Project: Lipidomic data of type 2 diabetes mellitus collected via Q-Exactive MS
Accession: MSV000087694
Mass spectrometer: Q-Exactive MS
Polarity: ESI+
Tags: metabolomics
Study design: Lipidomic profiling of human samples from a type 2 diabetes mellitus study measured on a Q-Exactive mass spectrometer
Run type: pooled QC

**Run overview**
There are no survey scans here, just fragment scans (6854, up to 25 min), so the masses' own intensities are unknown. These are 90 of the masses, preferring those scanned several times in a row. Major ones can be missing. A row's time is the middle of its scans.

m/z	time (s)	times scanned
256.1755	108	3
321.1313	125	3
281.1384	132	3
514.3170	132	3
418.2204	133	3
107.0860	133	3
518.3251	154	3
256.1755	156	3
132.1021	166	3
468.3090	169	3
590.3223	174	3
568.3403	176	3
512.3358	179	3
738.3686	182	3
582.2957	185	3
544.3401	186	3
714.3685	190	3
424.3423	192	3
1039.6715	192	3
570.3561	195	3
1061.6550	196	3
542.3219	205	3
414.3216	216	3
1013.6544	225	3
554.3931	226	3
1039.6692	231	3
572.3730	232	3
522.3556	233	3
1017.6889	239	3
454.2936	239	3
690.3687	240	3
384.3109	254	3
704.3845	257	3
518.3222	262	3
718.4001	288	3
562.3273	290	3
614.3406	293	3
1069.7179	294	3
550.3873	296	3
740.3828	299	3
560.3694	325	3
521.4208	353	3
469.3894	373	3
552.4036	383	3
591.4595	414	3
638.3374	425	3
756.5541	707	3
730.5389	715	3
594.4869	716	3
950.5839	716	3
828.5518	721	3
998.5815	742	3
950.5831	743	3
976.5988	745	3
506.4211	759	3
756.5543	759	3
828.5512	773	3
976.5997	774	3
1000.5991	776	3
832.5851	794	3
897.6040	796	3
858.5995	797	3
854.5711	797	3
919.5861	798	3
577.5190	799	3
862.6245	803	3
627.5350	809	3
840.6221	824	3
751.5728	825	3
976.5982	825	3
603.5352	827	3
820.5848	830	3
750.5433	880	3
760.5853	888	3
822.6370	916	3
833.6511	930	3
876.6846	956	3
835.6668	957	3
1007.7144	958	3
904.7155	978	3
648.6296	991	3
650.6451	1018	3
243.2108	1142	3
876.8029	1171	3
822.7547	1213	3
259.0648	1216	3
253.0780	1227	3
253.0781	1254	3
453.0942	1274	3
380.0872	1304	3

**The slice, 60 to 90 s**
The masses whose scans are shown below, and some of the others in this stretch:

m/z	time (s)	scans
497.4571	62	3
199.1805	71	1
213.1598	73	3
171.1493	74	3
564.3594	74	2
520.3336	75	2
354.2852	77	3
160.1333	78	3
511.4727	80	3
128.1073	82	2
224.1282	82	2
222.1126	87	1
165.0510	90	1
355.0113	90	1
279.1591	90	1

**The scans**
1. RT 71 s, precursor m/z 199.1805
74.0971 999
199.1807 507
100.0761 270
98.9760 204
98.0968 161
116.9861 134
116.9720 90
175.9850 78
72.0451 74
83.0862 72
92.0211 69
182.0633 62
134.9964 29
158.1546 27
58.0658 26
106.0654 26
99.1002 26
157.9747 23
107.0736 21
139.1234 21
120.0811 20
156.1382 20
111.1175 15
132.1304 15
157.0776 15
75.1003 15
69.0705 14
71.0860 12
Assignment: C11H23N2O+; most likely C11H22N2O as [M+H]+. No structure assigned. Confidence 0.96.
Candidates for C11H22N2O [M+H]+, with the chance of each:
3-cyclohexyl-1,1-diethylurea, CCN(CC)C(=O)NC1CCCCC1: 0.13
other: 0.87
Peak assignments:
72.0451 C3H6NO+
74.0971 C4H12N+
83.0862 C6H11+
98.0968 C6H12N+
100.0761 C5H10NO+ (C6H13N lost)
199.1807 C11H23N2O+ (precursor)

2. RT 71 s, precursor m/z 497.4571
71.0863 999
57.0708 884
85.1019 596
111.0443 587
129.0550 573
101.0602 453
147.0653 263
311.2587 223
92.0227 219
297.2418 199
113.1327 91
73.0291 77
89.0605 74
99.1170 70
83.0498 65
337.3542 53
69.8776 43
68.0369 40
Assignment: The ion is C31H61O4+. Confidence 0.99. Class: Fatty Acyls.
Peak assignments:
57.0708 C4H9+
71.0863 C5H11+
73.0291 C3H5O2+
83.0498 C5H7O+
85.1019 C6H13+
99.1170 C7H15+
101.0602 C5H9O2+
111.0443 C6H7O2+
113.1327 C8H17+
129.0550 C6H9O3+
147.0653 C6H11O4+
311.2587 C19H35O3+

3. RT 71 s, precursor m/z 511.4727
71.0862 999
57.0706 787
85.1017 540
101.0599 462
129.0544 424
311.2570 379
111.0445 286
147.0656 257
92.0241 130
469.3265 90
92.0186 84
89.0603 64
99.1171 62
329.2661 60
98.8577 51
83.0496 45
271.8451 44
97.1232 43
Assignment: The ion is C32H63O4+. Confidence 0.99.
Peak assignments:
57.0706 C4H9+
71.0862 C5H11+
83.0496 C5H7O+
85.1017 C6H13+
99.1171 C7H15+
101.0599 C5H9O2+
111.0445 C6H7O2+
129.0544 C6H9O3+
147.0656 C6H11O4+

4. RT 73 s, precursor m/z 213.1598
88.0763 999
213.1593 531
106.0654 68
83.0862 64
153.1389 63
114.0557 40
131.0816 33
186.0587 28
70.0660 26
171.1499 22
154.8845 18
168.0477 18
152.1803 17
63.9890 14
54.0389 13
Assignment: The ion is C11H21N2O2+. Confidence 1.00.
Peak assignments:
83.0862 C6H11+
88.0763 C4H10NO+
106.0654 C7H8N+
114.0557 C5H8NO2+ (C6H13N lost)
153.1389 C9H17N2+ (C2H4O2 lost)
213.1593 C11H21N2O2+ (precursor)

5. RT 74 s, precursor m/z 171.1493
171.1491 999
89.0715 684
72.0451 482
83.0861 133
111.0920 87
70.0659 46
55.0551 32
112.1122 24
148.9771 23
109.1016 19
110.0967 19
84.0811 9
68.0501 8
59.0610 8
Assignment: C9H19N2O+; most likely C9H18N2O as [M+H]+. No structure assigned. Confidence 0.92.
Candidates for C9H18N2O [M+H]+, with the chance of each:
3-Cyclohexyl-1,1-dimethylurea, CN(C)C(=O)NC1CCCCC1: 0.28
other: 0.72
Peak assignments:
55.0551 C4H7+
70.0659 C4H8N+
72.0451 C3H6NO+ (C6H13N lost)
83.0861 C6H11+ (C3H8N2O lost)
89.0715 C3H9N2O+ (C6H10 lost)
111.0920 C6H11N2+ (C3H8O lost)
171.1491 C9H19N2O+ (precursor)

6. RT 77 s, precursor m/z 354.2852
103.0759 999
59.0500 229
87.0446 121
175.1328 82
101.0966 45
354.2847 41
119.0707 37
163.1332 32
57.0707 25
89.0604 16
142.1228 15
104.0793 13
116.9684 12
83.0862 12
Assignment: C17H40NO6+; most likely C17H36O6 as [M+NH4]+. No structure assigned. Confidence 0.95.
Candidates for C17H36O6 [M+NH4]+, with the chance of each:
CCCCOCCOCCOCOCCOCCOCCCC: 0.42
other: 0.58
Peak assignments:
59.0500 C3H7O+
87.0446 C4H7O2+
101.0966 C6H13O+
103.0759 C5H11O2+
175.1328 C9H19O3+
354.2847 C17H40NO6+ (precursor)

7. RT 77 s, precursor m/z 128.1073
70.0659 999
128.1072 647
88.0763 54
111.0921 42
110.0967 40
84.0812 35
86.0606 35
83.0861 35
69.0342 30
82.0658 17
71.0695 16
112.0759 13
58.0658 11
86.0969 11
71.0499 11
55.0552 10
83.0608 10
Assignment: The ion is C7H14NO+. Confidence 0.99.
Peak assignments:
70.0659 C4H8N+ (C3H6O lost)
88.0763 C4H10NO+ (C3H4 lost)
110.0967 C7H12N+ (H2O lost)
128.1072 C7H14NO+ (precursor)

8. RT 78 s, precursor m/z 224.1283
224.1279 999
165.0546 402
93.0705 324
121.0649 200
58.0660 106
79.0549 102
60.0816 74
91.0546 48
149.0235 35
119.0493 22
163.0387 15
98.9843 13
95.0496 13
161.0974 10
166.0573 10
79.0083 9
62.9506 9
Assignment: The ion is C12H18NO3+. Confidence 1.00.
Candidates for C12H18NO3 [M]+, with the chance of each:
tyrosine betaine, C[N+](C)(C)C(Cc1ccc(O)cc1)C(=O)O: 0.10
C[N+](C)(C)CC(OC(=O)O)c1ccccc1 (in silico): 0.05
other: 0.85
Peak assignments:
58.0660 C3H8N+
60.0816 C3H10N+
79.0549 C6H7+
91.0546 C7H7+
93.0705 C7H9+
119.0493 C8H7O+
121.0649 C8H9O+
165.0546 C9H9O3+ (C3H9N lost)
224.1279 C12H18NO3+ (precursor)

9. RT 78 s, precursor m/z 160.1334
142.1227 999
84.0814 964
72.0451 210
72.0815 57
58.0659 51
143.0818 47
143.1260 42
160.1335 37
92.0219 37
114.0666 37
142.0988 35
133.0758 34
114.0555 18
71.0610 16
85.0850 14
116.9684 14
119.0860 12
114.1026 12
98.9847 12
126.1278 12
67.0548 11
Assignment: The ion is C8H18NO2+. Confidence 1.00.
Peak assignments:
58.0659 C3H8N+
72.0451 C3H6NO+ (C5H12O lost)
72.0815 C4H10N+ (C4H8O2 lost)
84.0814 C5H10N+ (C3H8O2 lost)
142.1227 C8H16NO+ (H2O lost)
160.1335 C8H18NO2+ (precursor)

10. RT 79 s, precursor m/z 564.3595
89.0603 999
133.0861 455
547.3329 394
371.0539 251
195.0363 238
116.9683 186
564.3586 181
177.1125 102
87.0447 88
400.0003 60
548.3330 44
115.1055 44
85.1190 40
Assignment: Level 3: C24H50O13 | [M+NH4]+ | dodecaethylene glycol or isomer | OCCOCCOCCOCCOCCOCCOCCOCCOCCOCCOCCOCCO.
Peak assignments:
87.0447 C4H7O2+
89.0603 C4H9O2+
133.0861 C6H13O3+
177.1125 C8H17O4+
547.3329 C24H51O13+ (NH3 lost)
564.3586 C24H54NO13+ (precursor)

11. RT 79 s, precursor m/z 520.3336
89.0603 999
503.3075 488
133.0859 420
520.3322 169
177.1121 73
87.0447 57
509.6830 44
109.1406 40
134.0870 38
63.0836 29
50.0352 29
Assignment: [M+NH4]+ of C22H46O12. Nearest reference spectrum undecaethylene glycol, OCCOCCOCCOCCOCCOCCOCCOCCOCCOCCOCCO; the fit is partial, so an isomer is as likely.
Peak assignments:
87.0447 C4H7O2+
89.0603 C4H9O2+
133.0859 C6H13O3+
177.1121 C8H17O4+
503.3075 C22H47O12+ (NH3 lost)
520.3322 C22H50NO12+ (precursor)

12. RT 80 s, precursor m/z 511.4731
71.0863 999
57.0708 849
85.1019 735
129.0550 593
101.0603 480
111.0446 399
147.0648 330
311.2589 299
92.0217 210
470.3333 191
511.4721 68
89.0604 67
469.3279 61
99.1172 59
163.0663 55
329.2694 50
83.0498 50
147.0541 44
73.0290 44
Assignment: The ion is C32H63O4+. Confidence 0.99.
Peak assignments:
57.0708 C4H9+
71.0863 C5H11+
73.0290 C3H5O2+
83.0498 C5H7O+
85.1019 C6H13+
99.1172 C7H15+
101.0603 C5H9O2+
111.0446 C6H7O2+
129.0550 C6H9O3+
147.0648 C6H11O4+
311.2589 C19H35O3+
329.2694 C19H37O4+
511.4721 C32H63O4+ (precursor)

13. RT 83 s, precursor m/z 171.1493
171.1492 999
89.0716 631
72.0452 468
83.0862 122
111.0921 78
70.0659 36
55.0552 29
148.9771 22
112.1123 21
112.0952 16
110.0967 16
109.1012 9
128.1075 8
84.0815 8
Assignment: C9H19N2O+; most likely C9H18N2O as [M+H]+. No structure assigned. Confidence 0.92.
Candidates for C9H18N2O [M+H]+, with the chance of each:
3-Cyclohexyl-1,1-dimethylurea, CN(C)C(=O)NC1CCCCC1: 0.28
other: 0.72
Peak assignments:
55.0552 C4H7+
70.0659 C4H8N+
72.0452 C3H6NO+ (C6H13N lost)
83.0862 C6H11+ (C3H8N2O lost)
89.0716 C3H9N2O+ (C6H10 lost)
111.0921 C6H11N2+ (C3H8O lost)
171.1492 C9H19N2O+ (precursor)

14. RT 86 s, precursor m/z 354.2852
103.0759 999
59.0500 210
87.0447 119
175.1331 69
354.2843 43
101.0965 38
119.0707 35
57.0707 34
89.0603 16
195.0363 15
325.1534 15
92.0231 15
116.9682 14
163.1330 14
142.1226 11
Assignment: C17H40NO6+; most likely C17H36O6 as [M+NH4]+. No structure assigned. Confidence 0.95.
Candidates for C17H36O6 [M+NH4]+, with the chance of each:
CCCCOCCOCCOCOCCOCCOCCCC: 0.42
other: 0.58
Peak assignments:
59.0500 C3H7O+
87.0447 C4H7O2+
103.0759 C5H11O2+
175.1331 C9H19O3+
354.2843 C17H40NO6+ (precursor)

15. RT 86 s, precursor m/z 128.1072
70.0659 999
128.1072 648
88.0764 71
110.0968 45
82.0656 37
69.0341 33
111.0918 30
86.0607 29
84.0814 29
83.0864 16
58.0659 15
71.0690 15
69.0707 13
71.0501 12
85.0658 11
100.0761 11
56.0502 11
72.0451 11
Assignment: The ion is C7H14NO+. Confidence 0.99.
Peak assignments:
70.0659 C4H8N+ (C3H6O lost)
88.0764 C4H10NO+ (C3H4 lost)
110.0968 C7H12N+ (H2O lost)
128.1072 C7H14NO+ (precursor)

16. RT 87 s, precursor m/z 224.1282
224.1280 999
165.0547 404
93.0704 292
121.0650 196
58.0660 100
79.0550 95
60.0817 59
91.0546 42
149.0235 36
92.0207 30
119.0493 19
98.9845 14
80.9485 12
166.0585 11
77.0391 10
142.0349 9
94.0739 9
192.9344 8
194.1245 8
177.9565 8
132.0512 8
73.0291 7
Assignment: The ion is C12H18NO3+. Confidence 1.00.
Candidates for C12H18NO3 [M]+, with the chance of each:
tyrosine betaine, C[N+](C)(C)C(Cc1ccc(O)cc1)C(=O)O: 0.10
C[N+](C)(C)CC(OC(=O)O)c1ccccc1 (in silico): 0.05
other: 0.85
Peak assignments:
58.0660 C3H8N+
60.0817 C3H10N+
79.0550 C6H7+
91.0546 C7H7+
93.0704 C7H9+
119.0493 C8H7O+
121.0650 C8H9O+
165.0547 C9H9O3+ (C3H9N lost)
224.1280 C12H18NO3+ (precursor)

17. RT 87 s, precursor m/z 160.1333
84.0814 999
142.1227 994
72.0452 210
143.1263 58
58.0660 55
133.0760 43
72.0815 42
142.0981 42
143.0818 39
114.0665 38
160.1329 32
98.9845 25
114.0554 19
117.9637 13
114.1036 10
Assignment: The ion is C8H18NO2+. Confidence 1.00.
Peak assignments:
58.0660 C3H8N+
72.0452 C3H6NO+ (C5H12O lost)
72.0815 C4H10N+ (C4H8O2 lost)
84.0814 C5H10N+ (C3H8O2 lost)
142.1227 C8H16NO+ (H2O lost)
160.1329 C8H18NO2+ (precursor)

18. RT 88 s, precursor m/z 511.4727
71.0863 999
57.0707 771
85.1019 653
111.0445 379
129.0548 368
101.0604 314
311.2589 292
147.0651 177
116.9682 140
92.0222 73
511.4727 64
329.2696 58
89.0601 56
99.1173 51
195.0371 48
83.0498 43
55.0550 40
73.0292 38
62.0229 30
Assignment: The ion is C32H63O4+. Confidence 0.99. Class: Fatty Acyls.
Peak assignments:
55.0550 C4H7+
57.0707 C4H9+
71.0863 C5H11+
83.0498 C5H7O+
85.1019 C6H13+
99.1173 C7H15+
101.0604 C5H9O2+
111.0445 C6H7O2+
129.0548 C6H9O3+
147.0651 C6H11O4+
311.2589 C19H35O3+
329.2696 C19H37O4+
511.4727 C32H63O4+ (precursor)

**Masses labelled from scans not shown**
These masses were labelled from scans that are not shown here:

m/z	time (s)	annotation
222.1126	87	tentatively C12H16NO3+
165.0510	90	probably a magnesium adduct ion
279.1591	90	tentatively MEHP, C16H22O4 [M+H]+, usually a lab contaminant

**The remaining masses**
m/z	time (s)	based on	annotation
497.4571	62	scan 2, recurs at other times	C31H61O4+ (perhaps background, or a peak's tail)
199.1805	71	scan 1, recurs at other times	probably C11H22N2O [M+H]+ (perhaps background, or a peak's tail)
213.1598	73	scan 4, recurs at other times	C11H21N2O2+ (perhaps background, or a peak's tail)
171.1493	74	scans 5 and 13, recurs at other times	probably C9H18N2O [M+H]+ (perhaps background, or a peak's tail)
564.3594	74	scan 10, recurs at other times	tentatively dodecaethylene glycol or an isomer, C24H50O13 [M+NH4]+, usually a lab contaminant (perhaps background, or a peak's tail)
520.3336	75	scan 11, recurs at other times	tentatively undecaethylene glycol or an isomer, C22H46O12 [M+NH4]+, usually a lab contaminant (perhaps background, or a peak's tail)
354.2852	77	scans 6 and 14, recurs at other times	probably C17H36O6 [M+NH4]+ (perhaps background, or a peak's tail)
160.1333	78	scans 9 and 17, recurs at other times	C8H18NO2+ (perhaps background, or a peak's tail)
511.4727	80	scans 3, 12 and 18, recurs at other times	C32H63O4+ (perhaps background, or a peak's tail)
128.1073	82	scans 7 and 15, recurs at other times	C7H14NO+ (perhaps background, or a peak's tail)
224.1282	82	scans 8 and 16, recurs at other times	C12H18NO3+ (perhaps background, or a peak's tail)
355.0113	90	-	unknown